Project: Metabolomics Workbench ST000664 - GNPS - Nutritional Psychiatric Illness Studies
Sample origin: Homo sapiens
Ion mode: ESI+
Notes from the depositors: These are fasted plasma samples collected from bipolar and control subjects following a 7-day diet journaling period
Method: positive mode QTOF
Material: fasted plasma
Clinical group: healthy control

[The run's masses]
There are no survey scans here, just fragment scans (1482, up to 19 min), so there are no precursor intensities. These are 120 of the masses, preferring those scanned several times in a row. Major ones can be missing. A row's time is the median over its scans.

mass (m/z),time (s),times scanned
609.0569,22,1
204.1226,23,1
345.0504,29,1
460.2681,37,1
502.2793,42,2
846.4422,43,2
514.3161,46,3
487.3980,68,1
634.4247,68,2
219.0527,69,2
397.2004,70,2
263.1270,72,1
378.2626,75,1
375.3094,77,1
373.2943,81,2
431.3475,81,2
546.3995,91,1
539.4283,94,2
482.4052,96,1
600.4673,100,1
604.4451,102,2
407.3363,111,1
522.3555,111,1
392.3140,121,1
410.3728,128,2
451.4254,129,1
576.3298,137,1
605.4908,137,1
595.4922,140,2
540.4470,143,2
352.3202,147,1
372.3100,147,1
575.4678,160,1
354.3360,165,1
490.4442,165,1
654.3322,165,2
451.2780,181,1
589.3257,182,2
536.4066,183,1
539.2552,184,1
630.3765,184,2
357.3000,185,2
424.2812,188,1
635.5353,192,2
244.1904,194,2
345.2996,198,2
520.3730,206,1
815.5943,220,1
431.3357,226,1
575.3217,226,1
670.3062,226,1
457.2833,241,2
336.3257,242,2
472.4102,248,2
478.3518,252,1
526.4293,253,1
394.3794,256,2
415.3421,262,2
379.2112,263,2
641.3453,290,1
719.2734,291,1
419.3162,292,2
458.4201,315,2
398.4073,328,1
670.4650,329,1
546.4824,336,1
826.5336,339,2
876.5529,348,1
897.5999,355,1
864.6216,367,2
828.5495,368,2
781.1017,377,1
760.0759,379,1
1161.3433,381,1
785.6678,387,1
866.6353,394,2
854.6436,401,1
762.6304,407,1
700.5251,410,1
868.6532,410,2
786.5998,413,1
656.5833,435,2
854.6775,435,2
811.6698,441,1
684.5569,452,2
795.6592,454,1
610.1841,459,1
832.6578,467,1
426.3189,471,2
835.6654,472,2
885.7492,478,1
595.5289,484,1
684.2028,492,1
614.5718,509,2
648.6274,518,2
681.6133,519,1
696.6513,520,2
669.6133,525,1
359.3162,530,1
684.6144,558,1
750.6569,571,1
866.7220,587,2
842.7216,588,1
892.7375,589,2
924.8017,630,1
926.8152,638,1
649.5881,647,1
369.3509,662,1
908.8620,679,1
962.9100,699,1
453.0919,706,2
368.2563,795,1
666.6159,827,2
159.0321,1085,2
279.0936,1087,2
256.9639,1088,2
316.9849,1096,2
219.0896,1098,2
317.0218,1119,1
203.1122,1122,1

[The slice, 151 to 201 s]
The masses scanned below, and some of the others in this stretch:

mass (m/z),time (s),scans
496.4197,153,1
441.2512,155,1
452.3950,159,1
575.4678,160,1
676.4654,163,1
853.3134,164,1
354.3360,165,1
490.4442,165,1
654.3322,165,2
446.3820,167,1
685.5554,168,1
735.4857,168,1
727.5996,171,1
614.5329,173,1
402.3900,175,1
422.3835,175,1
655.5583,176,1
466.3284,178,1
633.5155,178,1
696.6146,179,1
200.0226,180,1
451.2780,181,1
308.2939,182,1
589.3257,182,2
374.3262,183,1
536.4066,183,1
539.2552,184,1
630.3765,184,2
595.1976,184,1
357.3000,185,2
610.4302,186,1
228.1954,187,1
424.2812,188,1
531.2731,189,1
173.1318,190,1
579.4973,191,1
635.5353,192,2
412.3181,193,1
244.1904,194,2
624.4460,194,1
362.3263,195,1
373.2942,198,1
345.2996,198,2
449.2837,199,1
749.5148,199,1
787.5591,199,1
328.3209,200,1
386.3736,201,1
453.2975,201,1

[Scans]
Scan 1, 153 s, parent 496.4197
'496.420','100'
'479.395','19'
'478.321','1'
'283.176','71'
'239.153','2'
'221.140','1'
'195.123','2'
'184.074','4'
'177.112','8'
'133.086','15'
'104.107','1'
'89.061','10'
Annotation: Ion C26H58NO7+, likely [M+NH4]+ of C26H54O7; structure open. Estimated probability 0.99. Likely class: Organooxygen compounds.
Peak formulas, by exact mass: 283.176 = C12H27O7+; 479.395 = C26H55O7+ (loss of NH3); 496.420 = precursor

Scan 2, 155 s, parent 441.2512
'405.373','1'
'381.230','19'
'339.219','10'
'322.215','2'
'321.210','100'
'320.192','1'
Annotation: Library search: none. Ranked ion formulas (unconfirmed): C20H43O6P2+, score 0.17. Precursor loses C2H4O2 to 381.230.

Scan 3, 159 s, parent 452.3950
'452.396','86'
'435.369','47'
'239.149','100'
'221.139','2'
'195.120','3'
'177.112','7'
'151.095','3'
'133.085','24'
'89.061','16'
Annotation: Ion C24H54NO6+, likely [M+NH4]+ of C24H50O6; structure open. Estimated probability 0.98.
Peak formulas, by exact mass: 239.149 = C10H23O6+; 435.369 = C24H51O6+ (loss of NH3); 452.396 = precursor
Candidates for C24H50O6 [M+NH4]+, with the chance of each: CCCCCCCCCCCCCCOCCOCCOCCOCCOCCO, p=43%; CCCCCCCCCCCCC(C)OCCOCCOCCOCCOCCO (in silico), p=5%; none of these, p=52%

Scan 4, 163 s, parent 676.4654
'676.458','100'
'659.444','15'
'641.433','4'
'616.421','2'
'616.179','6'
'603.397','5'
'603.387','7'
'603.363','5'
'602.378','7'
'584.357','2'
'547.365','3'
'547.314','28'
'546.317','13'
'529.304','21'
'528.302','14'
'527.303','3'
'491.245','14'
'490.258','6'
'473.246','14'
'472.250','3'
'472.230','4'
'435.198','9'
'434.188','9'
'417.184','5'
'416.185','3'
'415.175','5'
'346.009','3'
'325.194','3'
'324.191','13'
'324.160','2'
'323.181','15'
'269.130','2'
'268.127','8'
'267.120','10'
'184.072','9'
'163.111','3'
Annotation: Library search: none. Formula: undetermined. Precursor loses NH3 to 659.444, H2O + NH3 to 641.433.

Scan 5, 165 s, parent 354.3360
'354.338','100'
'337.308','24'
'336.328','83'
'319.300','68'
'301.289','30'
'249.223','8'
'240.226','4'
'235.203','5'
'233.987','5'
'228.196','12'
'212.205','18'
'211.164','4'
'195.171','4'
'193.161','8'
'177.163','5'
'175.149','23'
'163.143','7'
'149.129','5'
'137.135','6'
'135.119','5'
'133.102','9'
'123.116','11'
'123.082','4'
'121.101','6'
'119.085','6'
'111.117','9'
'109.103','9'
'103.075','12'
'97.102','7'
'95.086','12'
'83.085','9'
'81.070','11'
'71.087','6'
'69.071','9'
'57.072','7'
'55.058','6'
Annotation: The ion is C22H44NO2+. Estimated probability 1.00.
Peak formulas, by exact mass: 81.070 = C6H9+; 83.085 = C6H11+; 95.086 = C7H11+; 97.102 = C7H13+; 103.075 = C5H11O2+; 111.117 = C8H15+; 119.085 = C9H11+; 121.101 = C9H13+; 133.102 = C10H13+; 175.149 = C13H19+; 177.163 = C13H21+; 228.196 = C13H26NO2+; 301.289 = C22H37+ (loss of 2 H2O + NH3); 319.300 = C22H39O+ (loss of H2O + NH3); 336.328 = C22H42NO+ (loss of H2O); 354.338 = precursor

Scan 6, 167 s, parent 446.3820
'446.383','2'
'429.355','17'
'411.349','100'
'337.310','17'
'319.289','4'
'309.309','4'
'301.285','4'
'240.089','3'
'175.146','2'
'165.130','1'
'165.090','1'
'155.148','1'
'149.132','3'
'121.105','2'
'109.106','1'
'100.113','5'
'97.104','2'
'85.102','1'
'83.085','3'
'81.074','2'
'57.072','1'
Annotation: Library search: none. Ranked ion formulas (unconfirmed): C25H52NO5+, score 0.80. Under C25H52NO5+: peaks explained: 429.355 C25H49O5+, 411.349 C25H47O4+, 337.310 C22H41O2+. Precursor loses NH3 to 429.355.

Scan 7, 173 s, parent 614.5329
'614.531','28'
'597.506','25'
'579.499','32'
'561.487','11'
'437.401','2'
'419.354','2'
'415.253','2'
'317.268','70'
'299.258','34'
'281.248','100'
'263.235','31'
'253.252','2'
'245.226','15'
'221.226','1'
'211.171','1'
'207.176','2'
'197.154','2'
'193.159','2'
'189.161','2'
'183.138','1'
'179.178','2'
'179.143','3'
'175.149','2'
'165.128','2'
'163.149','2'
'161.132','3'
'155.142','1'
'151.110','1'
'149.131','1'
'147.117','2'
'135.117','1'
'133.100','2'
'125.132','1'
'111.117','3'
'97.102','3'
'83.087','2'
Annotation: Ion C36H72NO6+, likely [M+NH4]+ of C36H68O6; structure open. Estimated probability 0.91.
Peak formulas, by exact mass: 245.226 = C18H29+; 281.248 = C18H33O2+; 299.258 = C18H35O3+; 317.268 = C18H37O4+; 561.487 = C36H65O4+ (loss of 2 H2O + NH3); 579.499 = C36H67O5+ (loss of H2O + NH3); 597.506 = C36H69O6+ (loss of NH3); 614.531 = precursor

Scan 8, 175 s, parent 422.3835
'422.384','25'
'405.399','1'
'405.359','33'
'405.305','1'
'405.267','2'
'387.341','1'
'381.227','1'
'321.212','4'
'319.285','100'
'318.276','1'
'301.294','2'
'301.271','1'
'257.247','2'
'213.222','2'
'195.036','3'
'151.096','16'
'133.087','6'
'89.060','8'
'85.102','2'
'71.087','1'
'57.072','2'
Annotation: Ion C23H52NO5+, likely [M+NH4]+ of C23H48O5; structure open. Estimated probability 0.97.
Peak formulas, by exact mass: 151.096 = C6H15O4+; 319.285 = C18H39O4+; 405.359 = C23H49O5+ (loss of NH3); 422.384 = precursor

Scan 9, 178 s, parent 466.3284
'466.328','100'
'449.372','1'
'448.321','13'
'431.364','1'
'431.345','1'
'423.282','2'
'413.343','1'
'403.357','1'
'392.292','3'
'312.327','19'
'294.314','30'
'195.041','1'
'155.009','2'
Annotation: Ion C23H49NO6P+, likely [M+H]+ of C23H48NO6P; structure open. Estimated probability 0.98.
Peak formulas, by exact mass: 294.314 = C20H40N+; 312.327 = C20H42NO+; 392.292 = C20H43NO4P+ (loss of C3H6O2); 448.321 = C23H47NO5P+ (loss of H2O); 466.328 = precursor

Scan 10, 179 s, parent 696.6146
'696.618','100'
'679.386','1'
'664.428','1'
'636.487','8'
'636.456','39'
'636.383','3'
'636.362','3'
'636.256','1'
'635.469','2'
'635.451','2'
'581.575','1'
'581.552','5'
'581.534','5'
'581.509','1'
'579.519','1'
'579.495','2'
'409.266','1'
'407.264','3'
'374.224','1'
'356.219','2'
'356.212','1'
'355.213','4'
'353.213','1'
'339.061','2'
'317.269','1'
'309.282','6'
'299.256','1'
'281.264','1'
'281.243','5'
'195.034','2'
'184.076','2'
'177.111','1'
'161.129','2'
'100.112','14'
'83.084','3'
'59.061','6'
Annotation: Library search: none. Formula: undetermined. Small ions: 100.112 C6H14N+, 59.061 C2H7N2+.

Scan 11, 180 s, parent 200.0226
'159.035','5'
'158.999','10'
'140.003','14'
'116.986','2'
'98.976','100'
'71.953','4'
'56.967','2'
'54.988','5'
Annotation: Reads as calcium adduct ion (CaC6H10NO4+). Estimated probability 0.80.

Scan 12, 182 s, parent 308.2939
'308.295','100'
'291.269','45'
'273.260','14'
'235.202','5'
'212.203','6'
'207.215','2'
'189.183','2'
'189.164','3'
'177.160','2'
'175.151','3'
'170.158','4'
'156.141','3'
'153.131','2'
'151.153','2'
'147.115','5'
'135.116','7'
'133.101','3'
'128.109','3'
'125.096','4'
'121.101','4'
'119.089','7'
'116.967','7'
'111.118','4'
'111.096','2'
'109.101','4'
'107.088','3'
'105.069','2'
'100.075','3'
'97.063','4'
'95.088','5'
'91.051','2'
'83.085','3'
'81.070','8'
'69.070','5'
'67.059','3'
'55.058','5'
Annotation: The ion is C20H38NO+. Estimated probability 0.99.
Peak formulas, by exact mass: 69.070 = C5H9+; 81.070 = C6H9+; 83.085 = C6H11+; 100.075 = C5H10NO+; 109.101 = C8H13+; 111.118 = C8H15+; 121.101 = C9H13+; 125.096 = C8H13O+; 133.101 = C10H13+; 135.116 = C10H15+; 273.260 = C20H33+ (loss of H2O + NH3); 291.269 = C20H35O+ (loss of NH3); 308.295 = precursor

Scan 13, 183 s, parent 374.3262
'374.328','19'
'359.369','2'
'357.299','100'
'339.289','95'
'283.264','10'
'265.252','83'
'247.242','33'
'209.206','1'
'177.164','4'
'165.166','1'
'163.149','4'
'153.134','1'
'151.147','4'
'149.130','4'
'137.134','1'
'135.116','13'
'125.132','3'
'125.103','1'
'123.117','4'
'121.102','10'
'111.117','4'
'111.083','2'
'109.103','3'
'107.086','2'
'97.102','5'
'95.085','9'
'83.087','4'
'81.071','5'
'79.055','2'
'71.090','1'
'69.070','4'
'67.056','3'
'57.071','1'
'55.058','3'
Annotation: [M+NH4]+ of MG 18:1, C21H40O4. Estimated probability 0.91.
Peak formulas, by exact mass: 81.071 = C6H9+; 95.085 = C7H11+; 97.102 = C7H13+; 111.117 = C8H15+; 121.102 = C9H13+; 163.149 = C12H19+; 177.164 = C13H21+; 247.242 = C18H31+; 265.252 = C18H33O+; 283.264 = C18H35O2+ (loss of C3H9NO2); 339.289 = C21H39O3+ (loss of H2O + NH3); 357.299 = C21H41O4+ (loss of NH3); 374.328 = precursor

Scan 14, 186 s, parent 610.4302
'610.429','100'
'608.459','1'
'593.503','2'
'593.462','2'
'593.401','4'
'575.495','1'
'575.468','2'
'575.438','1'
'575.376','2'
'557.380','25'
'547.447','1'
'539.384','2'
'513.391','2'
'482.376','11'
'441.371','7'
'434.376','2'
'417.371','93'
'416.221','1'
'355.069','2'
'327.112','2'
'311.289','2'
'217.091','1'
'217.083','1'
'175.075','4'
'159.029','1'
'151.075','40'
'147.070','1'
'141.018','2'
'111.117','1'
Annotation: Ion C34H60NO8+, likely [M+NH4]+ of C34H56O8; structure open. Estimated probability 0.99. Likely class: Prenol lipids.
Peak formulas, by exact mass: 151.075 = C9H11O2+; 175.075 = C11H11O2+; 417.371 = C28H49O2+; 441.371 = C30H49O2+; 482.376 = C32H50O3+•; 557.380 = C34H53O6+ (loss of 2 H2O + NH3); 610.429 = precursor
Candidates for C34H56O8 [M+NH4]+, with the chance of each: Cc1c(OC2OC(C(=O)O)C(O)C(O)C2O)cc2c(c1C)OC(C)(CCCC(C)CCCC(C)CCCC(C)C)CC2 (in silico), p=19%; none of these, p=81%

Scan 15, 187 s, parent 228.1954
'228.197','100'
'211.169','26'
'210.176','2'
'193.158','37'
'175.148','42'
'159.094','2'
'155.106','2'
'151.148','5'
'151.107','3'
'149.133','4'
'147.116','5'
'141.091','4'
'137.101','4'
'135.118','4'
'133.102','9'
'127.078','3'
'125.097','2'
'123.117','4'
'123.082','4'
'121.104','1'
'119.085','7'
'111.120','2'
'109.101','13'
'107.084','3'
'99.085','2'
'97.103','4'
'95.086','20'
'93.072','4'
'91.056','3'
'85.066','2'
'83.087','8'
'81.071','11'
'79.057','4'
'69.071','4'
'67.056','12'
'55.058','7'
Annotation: The ion is C13H26NO2+. Estimated probability 1.00.
Peak formulas, by exact mass: 69.071 = C5H9+; 81.071 = C6H9+; 85.066 = C5H9O+; 95.086 = C7H11+; 109.101 = C8H13+; 119.085 = C9H11+; 123.117 = C9H15+; 133.102 = C10H13+; 141.091 = C8H13O2+ (loss of C5H13N); 149.133 = C11H17+; 151.148 = C11H19+ (loss of C2H7NO2); 175.148 = C13H19+ (loss of 2 H2O + NH3); 193.158 = C13H21O+ (loss of H2O + NH3); 211.169 = C13H23O2+ (loss of NH3); 228.197 = precursor

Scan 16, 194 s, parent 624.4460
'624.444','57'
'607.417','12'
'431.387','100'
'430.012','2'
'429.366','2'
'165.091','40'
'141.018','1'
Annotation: Ion C35H62NO8+, likely [M+NH4]+ of C35H58O8; structure open. Estimated probability 1.00. Likely class: Prenol lipids.
Peak formulas, by exact mass: 165.091 = C10H13O2+; 431.387 = C29H51O2+; 607.417 = C35H59O8+ (loss of NH3); 624.444 = precursor
Candidates for C35H58O8 [M+NH4]+, with the chance of each: Cc1c(C)c2c(c(C)c1OC1OC(C(=O)O)C(O)C(O)C1O)CCC(C)(CCCC(C)CCCC(C)CCCC(C)C)O2 (in silico), p=23%; none of these, p=77%

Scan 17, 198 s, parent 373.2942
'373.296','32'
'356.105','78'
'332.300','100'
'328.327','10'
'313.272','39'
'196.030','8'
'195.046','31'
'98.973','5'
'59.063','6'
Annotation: The ion is C21H41O5+. This ion alone may not settle the call.

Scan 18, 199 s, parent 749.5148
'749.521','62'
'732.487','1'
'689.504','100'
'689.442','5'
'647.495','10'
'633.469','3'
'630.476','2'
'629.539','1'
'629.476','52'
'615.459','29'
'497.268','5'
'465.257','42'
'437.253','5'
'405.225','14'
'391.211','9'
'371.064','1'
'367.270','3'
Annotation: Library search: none. Ranked ion formulas (unconfirmed): C38H73N2O12+, score 0.14.

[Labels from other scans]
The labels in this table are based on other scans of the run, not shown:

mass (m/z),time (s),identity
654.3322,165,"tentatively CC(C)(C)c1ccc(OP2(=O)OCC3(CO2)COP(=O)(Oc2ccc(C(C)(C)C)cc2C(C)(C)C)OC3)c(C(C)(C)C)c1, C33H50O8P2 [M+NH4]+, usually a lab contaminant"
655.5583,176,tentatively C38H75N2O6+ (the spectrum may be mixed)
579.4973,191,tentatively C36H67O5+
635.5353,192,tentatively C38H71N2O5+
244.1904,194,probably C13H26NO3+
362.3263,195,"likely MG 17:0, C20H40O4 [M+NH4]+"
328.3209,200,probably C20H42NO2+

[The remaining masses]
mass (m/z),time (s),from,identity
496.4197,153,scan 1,"probably C26H54O7 [M+NH4]+, in a PEG-type series, so probably a contaminant"
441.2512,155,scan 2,not assigned
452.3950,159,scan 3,"probably C24H50O6 [M+NH4]+, in a PEG-type series, so probably a contaminant"
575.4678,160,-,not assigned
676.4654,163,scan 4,not assigned
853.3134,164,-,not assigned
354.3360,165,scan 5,C22H44NO2+
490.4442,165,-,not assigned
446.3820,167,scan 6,not assigned
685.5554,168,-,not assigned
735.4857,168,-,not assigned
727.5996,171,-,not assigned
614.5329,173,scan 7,probably C36H68O6 [M+NH4]+
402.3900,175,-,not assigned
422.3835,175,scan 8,probably C23H48O5 [M+NH4]+
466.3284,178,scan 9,probably C23H48NO6P [M+H]+
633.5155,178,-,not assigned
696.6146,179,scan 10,not assigned
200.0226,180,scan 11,probably a calcium adduct ion
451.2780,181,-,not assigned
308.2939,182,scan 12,C20H38NO+
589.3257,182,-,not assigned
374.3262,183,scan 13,"MG 18:1, C21H40O4 [M+NH4]+"
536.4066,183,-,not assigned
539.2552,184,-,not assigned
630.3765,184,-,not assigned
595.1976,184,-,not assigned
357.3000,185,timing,probably [M+H]+ of the molecule that gives 374.3262 (MG 18:1)
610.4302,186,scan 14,probably C34H56O8 [M+NH4]+
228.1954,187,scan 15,C13H26NO2+
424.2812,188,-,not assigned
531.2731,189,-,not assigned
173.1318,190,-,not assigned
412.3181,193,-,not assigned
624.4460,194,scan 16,probably C35H58O8 [M+NH4]+
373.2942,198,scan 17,probably C21H41O5+
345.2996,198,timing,probably [M+H]+ of the molecule that gives 362.3263 (likely MG 17:0)
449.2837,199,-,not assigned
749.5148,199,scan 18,not assigned
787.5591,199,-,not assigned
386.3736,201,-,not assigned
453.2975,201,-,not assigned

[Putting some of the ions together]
- At 183 s, 2 masses probably come from one molecule, MG 18:1 (C21H40O4): 374.3262 [M+NH4]+ and 357.3000 [M+H]+.
- At 195 s, 2 masses probably come from one molecule, likely MG 17:0 (C20H40O4): 362.3263 [M+NH4]+ and 345.2996 [M+H]+.